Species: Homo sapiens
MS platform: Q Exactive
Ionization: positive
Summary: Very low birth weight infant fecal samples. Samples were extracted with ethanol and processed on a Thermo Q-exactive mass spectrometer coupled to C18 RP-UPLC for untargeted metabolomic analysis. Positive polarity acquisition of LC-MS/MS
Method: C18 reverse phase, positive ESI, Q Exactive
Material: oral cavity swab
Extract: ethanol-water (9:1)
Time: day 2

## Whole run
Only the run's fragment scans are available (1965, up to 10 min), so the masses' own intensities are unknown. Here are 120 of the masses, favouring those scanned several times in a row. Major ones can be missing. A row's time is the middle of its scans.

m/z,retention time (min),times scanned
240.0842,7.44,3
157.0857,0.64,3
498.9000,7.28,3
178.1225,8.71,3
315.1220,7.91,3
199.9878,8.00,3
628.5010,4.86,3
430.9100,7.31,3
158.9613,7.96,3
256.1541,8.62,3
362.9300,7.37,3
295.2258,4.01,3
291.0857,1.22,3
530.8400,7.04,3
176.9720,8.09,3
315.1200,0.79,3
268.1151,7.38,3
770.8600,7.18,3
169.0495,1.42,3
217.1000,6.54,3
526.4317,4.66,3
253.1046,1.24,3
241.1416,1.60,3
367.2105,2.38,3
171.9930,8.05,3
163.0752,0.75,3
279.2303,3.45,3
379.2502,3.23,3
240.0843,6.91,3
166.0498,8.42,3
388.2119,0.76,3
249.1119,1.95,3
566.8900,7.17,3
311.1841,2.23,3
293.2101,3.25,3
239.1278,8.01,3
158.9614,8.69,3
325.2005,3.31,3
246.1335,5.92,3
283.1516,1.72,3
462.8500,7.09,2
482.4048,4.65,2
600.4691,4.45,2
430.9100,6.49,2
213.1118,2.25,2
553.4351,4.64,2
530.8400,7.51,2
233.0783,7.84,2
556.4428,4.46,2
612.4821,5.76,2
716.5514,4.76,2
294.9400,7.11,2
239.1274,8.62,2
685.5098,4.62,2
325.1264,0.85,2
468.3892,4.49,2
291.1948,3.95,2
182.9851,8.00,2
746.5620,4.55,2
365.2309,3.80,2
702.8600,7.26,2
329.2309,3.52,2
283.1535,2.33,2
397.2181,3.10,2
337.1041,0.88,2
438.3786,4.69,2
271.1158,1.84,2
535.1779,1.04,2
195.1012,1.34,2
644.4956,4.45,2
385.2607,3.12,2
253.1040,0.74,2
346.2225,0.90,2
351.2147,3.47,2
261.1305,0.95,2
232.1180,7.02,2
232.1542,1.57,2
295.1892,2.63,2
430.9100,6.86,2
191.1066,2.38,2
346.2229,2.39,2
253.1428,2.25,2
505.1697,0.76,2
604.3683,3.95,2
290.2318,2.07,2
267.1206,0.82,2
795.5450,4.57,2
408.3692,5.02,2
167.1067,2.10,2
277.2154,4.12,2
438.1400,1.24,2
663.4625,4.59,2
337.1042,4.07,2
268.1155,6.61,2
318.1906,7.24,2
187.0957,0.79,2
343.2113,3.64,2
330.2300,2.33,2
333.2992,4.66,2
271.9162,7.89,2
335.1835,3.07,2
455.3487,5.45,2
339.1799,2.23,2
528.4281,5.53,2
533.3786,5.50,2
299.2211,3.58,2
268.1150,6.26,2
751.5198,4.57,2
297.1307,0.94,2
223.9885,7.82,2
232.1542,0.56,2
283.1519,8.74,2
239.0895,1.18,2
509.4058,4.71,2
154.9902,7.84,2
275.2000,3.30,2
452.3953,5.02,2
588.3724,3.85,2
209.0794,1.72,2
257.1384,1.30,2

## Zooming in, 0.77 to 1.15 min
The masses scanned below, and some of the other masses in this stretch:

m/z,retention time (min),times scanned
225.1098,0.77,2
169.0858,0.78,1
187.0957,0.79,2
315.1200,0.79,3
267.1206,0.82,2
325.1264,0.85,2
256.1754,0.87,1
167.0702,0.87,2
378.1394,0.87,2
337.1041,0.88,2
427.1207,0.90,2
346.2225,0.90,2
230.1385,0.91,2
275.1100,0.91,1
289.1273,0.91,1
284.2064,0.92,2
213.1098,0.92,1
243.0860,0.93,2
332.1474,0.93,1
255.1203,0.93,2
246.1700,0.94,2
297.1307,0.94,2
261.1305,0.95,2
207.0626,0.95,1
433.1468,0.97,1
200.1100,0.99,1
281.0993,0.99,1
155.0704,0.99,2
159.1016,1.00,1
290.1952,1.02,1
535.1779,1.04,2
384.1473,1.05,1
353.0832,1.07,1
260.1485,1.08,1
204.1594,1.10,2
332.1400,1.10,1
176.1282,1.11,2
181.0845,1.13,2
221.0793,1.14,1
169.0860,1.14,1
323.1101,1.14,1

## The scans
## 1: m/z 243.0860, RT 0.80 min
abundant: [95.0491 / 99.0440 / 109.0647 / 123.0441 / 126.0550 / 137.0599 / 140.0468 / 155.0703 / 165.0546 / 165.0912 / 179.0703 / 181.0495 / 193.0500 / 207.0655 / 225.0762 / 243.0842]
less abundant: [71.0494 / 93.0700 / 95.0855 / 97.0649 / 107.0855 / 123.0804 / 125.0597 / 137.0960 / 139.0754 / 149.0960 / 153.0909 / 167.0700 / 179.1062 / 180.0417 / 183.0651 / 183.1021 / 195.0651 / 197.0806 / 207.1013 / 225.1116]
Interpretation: [M+H]+ of C11H14O6; best candidate, uncertain: 2,3-dihydroxy-1-(4-hydroxy-3,5-dimethoxyphenyl)propan-1-one, COc1cc(C(=O)C(O)CO)cc(OC)c1O.
Ranked candidates for C11H14O6 [M+H]+: 2,3-dihydroxy-1-(4-hydroxy-3,5-dimethoxyphenyl)propan-1-one, COc1cc(C(=O)C(O)CO)cc(OC)c1O: 0.57; methyl 2-hydroxy-2-(4-hydroxy-3,5-dimethoxyphenyl)acetate, COC(=O)C(O)c1cc(OC)c(O)c(OC)c1: 0.03; something else: 0.40
Annotated peaks: m/z 243.0842 precursor; m/z 225.0762 C11H13O5+ loss of H2O; m/z 207.0655 C11H11O4+ loss of 2 H2O; m/z 197.0806 C10H13O4+ loss of CH2O2; m/z 195.0651 C10H11O4+ loss of CH4O2; m/z 193.0500 C10H9O4+; m/z 183.0651 C9H11O4+ loss of C2H4O2; m/z 181.0495 C9H9O4+ loss of C2H6O2; m/z 180.0417 C9H8O4+•; m/z 179.0703 C10H11O3+ loss of CH2O2 + H2O; m/z 167.0700 C9H11O3+ loss of C2H4O3; m/z 165.0912 C10H13O2+ loss of CH2O4; m/z 165.0546 C9H9O3+ loss of C2H6O3; m/z 155.0703 C8H11O3+ loss of C3H4O3; m/z 153.0909 C9H13O2+ loss of C2H2O4; m/z 140.0468 C7H8O3+•; m/z 139.0754 C8H11O2+ loss of C3H4O4; m/z 137.0960 C9H13O+ loss of C2H2O5; m/z 137.0599 C8H9O2+ loss of C3H6O4; m/z 125.0597 C7H9O2+ loss of C4H6O4; m/z 123.0441 C7H7O2+ loss of C4H8O4; m/z 109.0647 C7H9O+ loss of C4H6O5; m/z 107.0855 C8H11+ loss of C3H4O6; m/z 99.0440 C5H7O2+ loss of C6H8O4; m/z 97.0649 C6H9O+ loss of C5H6O5; m/z 95.0855 C7H11+ loss of C4H4O6; m/z 95.0491 C6H7O+ loss of C5H8O5; m/z 93.0700 C7H9+ loss of C4H6O6; m/z 71.0494 C4H7O+ loss of C7H8O5

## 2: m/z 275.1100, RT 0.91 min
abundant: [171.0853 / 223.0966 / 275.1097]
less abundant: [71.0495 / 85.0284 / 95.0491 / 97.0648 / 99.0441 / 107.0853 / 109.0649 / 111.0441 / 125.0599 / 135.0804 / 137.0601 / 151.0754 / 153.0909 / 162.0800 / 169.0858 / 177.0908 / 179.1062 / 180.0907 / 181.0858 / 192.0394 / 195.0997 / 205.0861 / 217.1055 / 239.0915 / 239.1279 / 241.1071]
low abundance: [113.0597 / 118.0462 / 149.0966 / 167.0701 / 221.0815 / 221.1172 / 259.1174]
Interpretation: Likely calcium adduct ion: CaC10H23N2O2S+.

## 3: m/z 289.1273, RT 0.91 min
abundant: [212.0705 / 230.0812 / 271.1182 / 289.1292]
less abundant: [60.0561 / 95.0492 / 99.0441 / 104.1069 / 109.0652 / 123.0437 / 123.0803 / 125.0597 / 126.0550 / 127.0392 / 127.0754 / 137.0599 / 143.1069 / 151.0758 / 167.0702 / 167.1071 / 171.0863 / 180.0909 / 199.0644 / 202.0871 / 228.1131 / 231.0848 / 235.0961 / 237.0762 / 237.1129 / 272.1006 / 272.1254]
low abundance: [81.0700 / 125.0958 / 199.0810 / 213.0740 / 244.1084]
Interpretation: Losses from the precursor: NH3 to 272.1006, H2O to 271.1182. Formula candidates: C14H17N4O3+ 0.64. If right, neutral C14H16N4O3, [M+H]+. Assuming C14H17N4O3+: assigned product ions: 271.1182 C14H15N4O2+, 244.1084 C13H14N3O2+, 237.0762 C13H9N4O+, 235.0961 C14H11N4+, 230.0812 C13H12NO3+, 228.1131 C13H14N3O+, 212.0705 C13H10NO2+, 202.0871 C12H12NO2+, 167.1071 C10H15O2+, 167.0702 C9H11O3+, 151.0758 C9H11O2+, 137.0599 C8H9O2+, 127.0754 C7H11O2+, 127.0392 C6H7O3+, 126.0550 C6H8NO2+, 125.0597 C7H9O2+, 123.0437 C7H7O2+, 109.0652 C7H9O+, 99.0441 C5H7O2+, 95.0492 C6H7O+, 81.0700 C6H9+.

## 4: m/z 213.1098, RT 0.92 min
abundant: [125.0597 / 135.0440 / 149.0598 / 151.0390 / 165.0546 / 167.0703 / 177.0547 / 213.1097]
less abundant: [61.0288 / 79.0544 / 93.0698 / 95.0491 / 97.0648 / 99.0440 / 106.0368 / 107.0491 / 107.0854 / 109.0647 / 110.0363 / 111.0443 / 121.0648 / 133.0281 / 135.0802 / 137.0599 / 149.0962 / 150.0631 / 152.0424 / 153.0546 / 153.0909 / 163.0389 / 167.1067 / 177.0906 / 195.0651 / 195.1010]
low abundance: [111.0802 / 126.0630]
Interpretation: Tentative composition C9H18NaO4+. The call may need more than this one scan.

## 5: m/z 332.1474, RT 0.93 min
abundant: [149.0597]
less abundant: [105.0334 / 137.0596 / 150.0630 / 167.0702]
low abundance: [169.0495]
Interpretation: [M+NH4]+ of C18H18O5; best candidate, uncertain: Diethylene glycol dibenzoate, O=C(OCCOCCOC(=O)c1ccccc1)c1ccccc1.
Ranked candidates for C18H18O5 [M+NH4]+: Diethylene glycol dibenzoate, O=C(OCCOCCOC(=O)c1ccccc1)c1ccccc1: 0.69; something else: 0.31
Annotated peaks: m/z 167.0702 C9H11O3+ loss of C9H11NO2; m/z 149.0597 C9H9O2+ loss of C9H13NO3; m/z 137.0596 C8H9O2+ loss of C10H13NO3; m/z 105.0334 C7H5O+

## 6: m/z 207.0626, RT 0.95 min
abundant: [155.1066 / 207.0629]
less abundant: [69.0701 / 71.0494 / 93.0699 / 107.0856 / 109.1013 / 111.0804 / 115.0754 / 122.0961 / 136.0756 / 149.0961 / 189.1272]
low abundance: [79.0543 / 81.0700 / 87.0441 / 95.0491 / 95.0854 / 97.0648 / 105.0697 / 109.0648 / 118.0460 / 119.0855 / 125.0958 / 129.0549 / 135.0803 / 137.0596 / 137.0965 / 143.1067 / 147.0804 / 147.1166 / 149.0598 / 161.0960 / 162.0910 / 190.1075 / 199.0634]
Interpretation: Tentative composition C9H12NaO4+.

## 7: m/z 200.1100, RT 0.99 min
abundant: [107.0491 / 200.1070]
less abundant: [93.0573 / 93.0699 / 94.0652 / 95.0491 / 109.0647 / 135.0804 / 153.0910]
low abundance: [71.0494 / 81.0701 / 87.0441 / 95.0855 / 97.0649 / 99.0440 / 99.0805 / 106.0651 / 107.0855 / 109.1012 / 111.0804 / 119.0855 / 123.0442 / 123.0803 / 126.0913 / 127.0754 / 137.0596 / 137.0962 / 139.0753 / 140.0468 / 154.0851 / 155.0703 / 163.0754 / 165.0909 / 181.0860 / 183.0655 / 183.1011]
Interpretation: Formula candidates: C10H18NOS+ 0.56. Assuming C10H18NOS+: assigned product ions: 137.0962 C9H13O+, 126.0913 C7H12NO+, 119.0855 C9H11+, 111.0804 C7H11O+, 109.1012 C8H13+, 109.0647 C7H9O+, 107.0855 C8H11+, 107.0491 C7H7O+, 106.0651 C7H8N+, 99.0805 C6H11O+, 97.0649 C6H9O+, 95.0855 C7H11+, 95.0491 C6H7O+, 94.0652 C6H8N+, 93.0699 C7H9+, 81.0701 C6H9+, 71.0494 C4H7O+.

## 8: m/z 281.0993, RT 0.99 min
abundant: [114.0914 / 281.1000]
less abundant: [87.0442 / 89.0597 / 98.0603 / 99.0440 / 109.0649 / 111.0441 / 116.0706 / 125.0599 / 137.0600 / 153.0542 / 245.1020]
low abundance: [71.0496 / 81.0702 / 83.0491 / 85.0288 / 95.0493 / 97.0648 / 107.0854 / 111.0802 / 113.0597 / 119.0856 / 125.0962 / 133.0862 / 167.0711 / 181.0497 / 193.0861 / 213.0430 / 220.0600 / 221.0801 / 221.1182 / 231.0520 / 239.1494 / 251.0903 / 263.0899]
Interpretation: Tentative composition C12H18NaO6+. A better scan would help confirm this.

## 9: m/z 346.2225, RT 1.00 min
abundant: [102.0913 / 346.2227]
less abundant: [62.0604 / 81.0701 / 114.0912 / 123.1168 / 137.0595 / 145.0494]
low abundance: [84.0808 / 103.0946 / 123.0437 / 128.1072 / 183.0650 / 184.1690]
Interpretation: C17H32NO6+; most likely C17H31NO6 as [M+H]+. No structure assigned.
Ranked candidates for C17H31NO6 [M+H]+: CC1(C)CC(OC(=O)CCC(=O)OCCO)CC(C)(C)N1CCO (in silico): 0.16; CC1(C)CC(OCCOC(=O)CCC(=O)O)CC(C)(C)N1CCO (in silico): 0.05; something else: 0.79
Annotated peaks: m/z 346.2227 precursor; m/z 145.0494 C6H9O4+; m/z 137.0595 C8H9O2+; m/z 123.1168 C9H15+; m/z 114.0912 C6H12NO+; m/z 102.0913 C5H12NO+; m/z 81.0701 C6H9+; m/z 62.0604 C2H8NO+

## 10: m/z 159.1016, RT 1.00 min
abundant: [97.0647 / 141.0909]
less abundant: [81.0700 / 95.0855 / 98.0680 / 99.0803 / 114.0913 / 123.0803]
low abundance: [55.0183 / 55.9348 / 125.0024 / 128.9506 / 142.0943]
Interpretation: C8H15O3+; most likely C8H14O3 as [M+H]+. No structure assigned.
Annotated peaks: m/z 141.0909 C8H13O2+ loss of H2O; m/z 99.0803 C6H11O+ loss of C2H4O2; m/z 97.0647 C6H9O+ loss of C2H6O2; m/z 95.0855 C7H11+ loss of CH2O2 + H2O; m/z 81.0700 C6H9+ loss of C2H6O3

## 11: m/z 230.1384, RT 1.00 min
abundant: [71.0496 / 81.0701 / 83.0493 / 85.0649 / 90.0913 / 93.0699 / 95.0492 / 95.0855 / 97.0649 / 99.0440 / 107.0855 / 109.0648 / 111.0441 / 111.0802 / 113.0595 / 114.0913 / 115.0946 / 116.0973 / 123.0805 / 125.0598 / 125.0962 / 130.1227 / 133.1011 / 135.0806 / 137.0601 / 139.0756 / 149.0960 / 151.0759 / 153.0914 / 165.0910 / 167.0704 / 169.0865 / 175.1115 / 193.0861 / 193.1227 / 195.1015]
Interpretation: Ion formula C11H20NO4+; adduct and structure open.
Annotated peaks: m/z 195.1015 C11H15O3+ loss of H2O + NH3; m/z 169.0865 C9H13O3+ loss of C2H7NO; m/z 167.0704 C9H11O3+; m/z 165.0910 C10H13O2+; m/z 153.0914 C9H13O2+ loss of C2H7NO2; m/z 151.0759 C9H11O2+; m/z 139.0756 C8H11O2+ loss of C3H9NO2; m/z 137.0601 C8H9O2+; m/z 125.0598 C7H9O2+ loss of C4H11NO2; m/z 113.0595 C6H9O2+ loss of C5H11NO2; m/z 111.0802 C7H11O+ loss of C4H9NO3; m/z 111.0441 C6H7O2+ loss of C5H13NO2; m/z 109.0648 C7H9O+ loss of C4H11NO3; m/z 107.0855 C8H11+ loss of C3H9NO4; m/z 99.0440 C5H7O2+ loss of C6H13NO2; m/z 97.0649 C6H9O+ loss of C5H11NO3; m/z 95.0855 C7H11+ loss of C4H9NO4; m/z 95.0492 C6H7O+ loss of C5H13NO3; m/z 93.0699 C7H9+ loss of C4H11NO4; m/z 85.0649 C5H9O+ loss of C6H11NO3; m/z 83.0493 C5H7O+ loss of C6H13NO3; m/z 81.0701 C6H9+ loss of C5H11NO4; m/z 71.0496 C4H7O+ loss of C7H13NO3

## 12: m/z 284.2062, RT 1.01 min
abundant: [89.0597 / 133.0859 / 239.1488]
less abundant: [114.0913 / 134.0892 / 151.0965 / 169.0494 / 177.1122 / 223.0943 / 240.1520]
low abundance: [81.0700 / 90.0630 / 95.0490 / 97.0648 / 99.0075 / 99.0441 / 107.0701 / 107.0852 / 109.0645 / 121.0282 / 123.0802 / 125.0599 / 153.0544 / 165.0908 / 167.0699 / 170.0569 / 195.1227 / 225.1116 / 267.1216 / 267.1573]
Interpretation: [M+NH4]+ of C12H26O6; best candidate, uncertain: 3,6,9,12,15-Pentaoxaheptadecan-1-ol, CCOCCOCCOCCOCCOCCO.
Ranked candidates for C12H26O6 [M+NH4]+: 3,6,9,12,15-Pentaoxaheptadecan-1-ol, CCOCCOCCOCCOCCOCCO: 0.53; something else: 0.47
Annotated peaks: m/z 239.1488 C10H23O6+ loss of C2H7N; m/z 151.0965 C6H15O4+ loss of C6H15NO2; m/z 89.0597 C4H9O2+

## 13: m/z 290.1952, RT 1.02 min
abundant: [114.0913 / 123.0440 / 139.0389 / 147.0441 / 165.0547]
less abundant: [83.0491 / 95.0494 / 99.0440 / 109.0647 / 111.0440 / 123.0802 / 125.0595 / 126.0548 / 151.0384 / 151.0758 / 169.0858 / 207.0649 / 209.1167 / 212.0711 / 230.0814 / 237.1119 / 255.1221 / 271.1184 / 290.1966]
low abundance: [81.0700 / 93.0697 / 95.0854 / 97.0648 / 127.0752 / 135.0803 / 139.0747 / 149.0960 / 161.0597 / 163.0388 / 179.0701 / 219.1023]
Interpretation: Tentative composition C14H28NO5+. A better scan would help confirm this.
Annotated peaks: m/z 290.1966 precursor; m/z 209.1167 C12H17O3+; m/z 151.0758 C9H11O2+; m/z 151.0384 C8H7O3+; m/z 147.0441 C9H7O2+; m/z 139.0747 C8H11O2+; m/z 139.0389 C7H7O3+; m/z 127.0752 C7H11O2+ loss of C7H17NO3; m/z 125.0595 C7H9O2+; m/z 123.0440 C7H7O2+; m/z 111.0440 C6H7O2+; m/z 109.0647 C7H9O+; m/z 99.0440 C5H7O2+ loss of C9H21NO3; m/z 95.0494 C6H7O+; m/z 83.0491 C5H7O+; m/z 81.0700 C6H9+

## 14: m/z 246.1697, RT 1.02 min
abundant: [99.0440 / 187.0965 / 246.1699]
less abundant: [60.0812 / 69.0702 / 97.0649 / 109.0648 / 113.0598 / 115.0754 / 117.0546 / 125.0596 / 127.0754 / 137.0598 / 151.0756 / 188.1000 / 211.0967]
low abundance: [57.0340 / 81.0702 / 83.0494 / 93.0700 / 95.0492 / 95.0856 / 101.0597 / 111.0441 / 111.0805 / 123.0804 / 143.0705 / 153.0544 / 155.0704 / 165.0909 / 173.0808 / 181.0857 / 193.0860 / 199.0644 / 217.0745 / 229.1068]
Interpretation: C12H24NO4+; most likely C12H24NO4 as [M]+. No structure assigned.
Ranked candidates for C12H24NO4 [M]+: 2-(6-carboxyhexanoyloxy)ethyl-trimethylazanium, C[N+](C)(C)CCOC(=O)CCCCCC(=O)O (in silico): 0.12; something else: 0.88
Annotated peaks: m/z 246.1699 precursor; m/z 187.0965 C9H15O4+ loss of C3H9N; m/z 151.0756 C9H11O2+; m/z 127.0754 C7H11O2+ loss of C5H13NO2; m/z 125.0596 C7H9O2+; m/z 117.0546 C5H9O3+ loss of C7H15NO; m/z 115.0754 C6H11O2+ loss of C6H13NO2; m/z 113.0598 C6H9O2+ loss of C6H15NO2; m/z 109.0648 C7H9O+; m/z 99.0440 C5H7O2+ loss of C7H17NO2; m/z 97.0649 C6H9O+ loss of C6H15NO3; m/z 95.0492 C6H7O+; m/z 69.0702 C5H9+ loss of C7H15NO4; m/z 60.0812 C3H10N+ loss of C9H14O4

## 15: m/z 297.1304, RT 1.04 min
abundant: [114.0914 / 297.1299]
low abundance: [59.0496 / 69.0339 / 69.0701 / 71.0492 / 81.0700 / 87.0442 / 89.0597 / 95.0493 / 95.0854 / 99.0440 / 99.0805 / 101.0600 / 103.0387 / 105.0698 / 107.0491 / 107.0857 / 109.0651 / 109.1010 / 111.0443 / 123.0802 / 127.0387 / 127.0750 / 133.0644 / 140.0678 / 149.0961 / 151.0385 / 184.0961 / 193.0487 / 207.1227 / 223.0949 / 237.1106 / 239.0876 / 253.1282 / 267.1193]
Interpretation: Tentative composition C13H22NaO6+. Another ion of the same compound would help confirm this.

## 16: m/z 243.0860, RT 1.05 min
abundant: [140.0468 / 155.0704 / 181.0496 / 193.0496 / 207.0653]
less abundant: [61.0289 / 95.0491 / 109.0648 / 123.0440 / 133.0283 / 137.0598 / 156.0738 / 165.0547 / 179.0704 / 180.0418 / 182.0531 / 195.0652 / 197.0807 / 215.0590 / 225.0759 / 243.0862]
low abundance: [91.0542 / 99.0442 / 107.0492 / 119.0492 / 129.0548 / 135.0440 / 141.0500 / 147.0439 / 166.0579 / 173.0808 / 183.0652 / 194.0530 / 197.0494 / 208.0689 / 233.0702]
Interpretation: C11H15O6+; most likely C11H14O6 as [M+H]+. No structure assigned.
Ranked candidates for C11H14O6 [M+H]+: 2,3-dihydroxy-1-(4-hydroxy-3,5-dimethoxyphenyl)propan-1-one, COc1cc(C(=O)C(O)CO)cc(OC)c1O: 0.48; methyl 2-hydroxy-2-(4-hydroxy-3,5-dimethoxyphenyl)acetate, COC(=O)C(O)c1cc(OC)c(O)c(OC)c1: 0.04; something else: 0.48
Annotated peaks: m/z 243.0862 precursor; m/z 225.0759 C11H13O5+ loss of H2O; m/z 207.0653 C11H11O4+ loss of 2 H2O; m/z 197.0807 C10H13O4+ loss of CH2O2; m/z 195.0652 C10H11O4+ loss of CH4O2; m/z 193.0496 C10H9O4+; m/z 181.0496 C9H9O4+ loss of C2H6O2; m/z 180.0418 C9H8O4+•; m/z 179.0704 C10H11O3+ loss of CH2O2 + H2O; m/z 165.0547 C9H9O3+ loss of C2H6O3; m/z 155.0704 C8H11O3+ loss of C3H4O3; m/z 147.0439 C9H7O2+; m/z 140.0468 C7H8O3+•; m/z 137.0598 C8H9O2+ loss of C3H6O4; m/z 133.0283 C8H5O2+; m/z 123.0440 C7H7O2+ loss of C4H8O4; m/z 109.0648 C7H9O+ loss of C4H6O5; m/z 95.0491 C6H7O+ loss of C5H8O5; m/z 91.0542 C7H7+ loss of C4H8O6; m/z 61.0289 C2H5O2+ loss of C9H10O4

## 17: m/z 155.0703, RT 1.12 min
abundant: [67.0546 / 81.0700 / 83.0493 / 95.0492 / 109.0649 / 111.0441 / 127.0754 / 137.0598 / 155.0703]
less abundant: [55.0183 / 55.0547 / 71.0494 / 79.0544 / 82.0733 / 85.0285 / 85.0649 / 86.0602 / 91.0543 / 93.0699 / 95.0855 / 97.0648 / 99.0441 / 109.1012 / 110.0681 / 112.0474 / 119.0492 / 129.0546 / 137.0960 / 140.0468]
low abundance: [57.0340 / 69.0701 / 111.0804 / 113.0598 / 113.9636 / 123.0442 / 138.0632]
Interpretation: Ion formula C8H11O3+; adduct and structure open.
Annotated peaks: m/z 155.0703 precursor; m/z 137.0598 C8H9O2+ loss of H2O; m/z 129.0546 C6H9O3+ loss of C2H2; m/z 127.0754 C7H11O2+ loss of CO; m/z 119.0492 C8H7O+ loss of 2 H2O; m/z 113.0598 C6H9O2+ loss of C2H2O; m/z 111.0441 C6H7O2+ loss of C2H4O; m/z 109.0649 C7H9O+ loss of CH2O2; m/z 99.0441 C5H7O2+ loss of C3H4O; m/z 97.0648 C6H9O+ loss of C2H2O2; m/z 95.0492 C6H7O+ loss of C2H4O2; m/z 93.0699 C7H9+ loss of CH2O3; m/z 91.0543 C7H7+ loss of CH2O2 + H2O; m/z 85.0649 C5H9O+ loss of C3H2O2; m/z 85.0285 C4H5O2+ loss of C4H6O; m/z 83.0493 C5H7O+ loss of C3H4O2; m/z 81.0700 C6H9+ loss of C2H2O3; m/z 79.0544 C6H7+ loss of C2H4O3; m/z 71.0494 C4H7O+ loss of C4H4O2; m/z 67.0546 C5H7+ loss of C3H4O3; m/z 57.0340 C3H5O+ loss of C5H6O2; m/z 55.0547 C4H7+ loss of C4H4O3; m/z 55.0183 C3H3O+ loss of C5H8O2

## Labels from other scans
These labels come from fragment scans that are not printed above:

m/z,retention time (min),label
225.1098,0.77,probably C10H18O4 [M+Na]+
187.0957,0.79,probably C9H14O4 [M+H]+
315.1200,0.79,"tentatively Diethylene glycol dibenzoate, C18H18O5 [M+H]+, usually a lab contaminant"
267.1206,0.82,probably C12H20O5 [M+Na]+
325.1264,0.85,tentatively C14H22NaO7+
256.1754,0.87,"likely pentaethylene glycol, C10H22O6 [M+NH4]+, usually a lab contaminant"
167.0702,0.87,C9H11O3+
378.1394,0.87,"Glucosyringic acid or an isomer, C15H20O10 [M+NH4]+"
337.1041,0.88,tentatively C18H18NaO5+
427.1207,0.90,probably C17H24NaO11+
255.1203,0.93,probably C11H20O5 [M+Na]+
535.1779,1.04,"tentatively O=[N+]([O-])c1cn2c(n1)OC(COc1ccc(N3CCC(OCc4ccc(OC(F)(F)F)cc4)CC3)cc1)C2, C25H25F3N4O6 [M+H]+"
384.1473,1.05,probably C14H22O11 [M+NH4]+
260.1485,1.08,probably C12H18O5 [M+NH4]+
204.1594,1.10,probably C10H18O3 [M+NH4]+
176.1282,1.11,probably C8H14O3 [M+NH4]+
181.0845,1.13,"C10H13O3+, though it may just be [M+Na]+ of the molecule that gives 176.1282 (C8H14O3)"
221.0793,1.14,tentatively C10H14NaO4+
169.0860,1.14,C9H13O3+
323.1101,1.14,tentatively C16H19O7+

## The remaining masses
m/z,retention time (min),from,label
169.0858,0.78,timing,probably [M+H-H2O]+ of the molecule that gives 187.0957 (C9H14O4)
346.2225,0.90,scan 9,probably C17H31NO6 [M+H]+
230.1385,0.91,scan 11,C11H20NO4+
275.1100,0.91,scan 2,probably a calcium adduct ion
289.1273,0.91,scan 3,unassigned
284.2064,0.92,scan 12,"tentatively 3,6,9,12,15-Pentaoxaheptadecan-1-ol, C12H26O6 [M+NH4]+, usually a lab contaminant"
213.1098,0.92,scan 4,tentatively C9H18NaO4+
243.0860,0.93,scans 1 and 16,"tentatively 2,3-dihydroxy-1-(4-hydroxy-3,5-dimethoxyphenyl)propan-1-one, C11H14O6 [M+H]+"
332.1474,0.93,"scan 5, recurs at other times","tentatively Diethylene glycol dibenzoate, C18H18O5 [M+NH4]+, usually a lab contaminant (perhaps background, or a peak's tail)"
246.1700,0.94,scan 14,probably C12H24NO4 [M]+
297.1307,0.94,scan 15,tentatively C13H22NaO6+
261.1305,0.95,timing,"probably [M+Na]+ of the molecule that gives 256.1754 (likely pentaethylene glycol), usually a lab contaminant"
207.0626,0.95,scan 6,tentatively C9H12NaO4+
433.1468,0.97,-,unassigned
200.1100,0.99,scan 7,unassigned
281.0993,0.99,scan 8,tentatively C12H18NaO6+
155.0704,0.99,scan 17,C8H11O3+
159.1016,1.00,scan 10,probably C8H14O3 [M+H]+
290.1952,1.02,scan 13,tentatively C14H28NO5+
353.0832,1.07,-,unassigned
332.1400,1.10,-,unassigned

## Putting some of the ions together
- At 0.79 min, 2 masses probably come from one molecule, C9H14O4: 187.0957 [M+H]+ and 169.0858 [M+H-H2O]+.
- At 0.87 min, 2 masses probably come from one molecule, likely pentaethylene glycol (C10H22O6), usually a lab contaminant: 256.1754 [M+NH4]+ and 261.1305 [M+Na]+.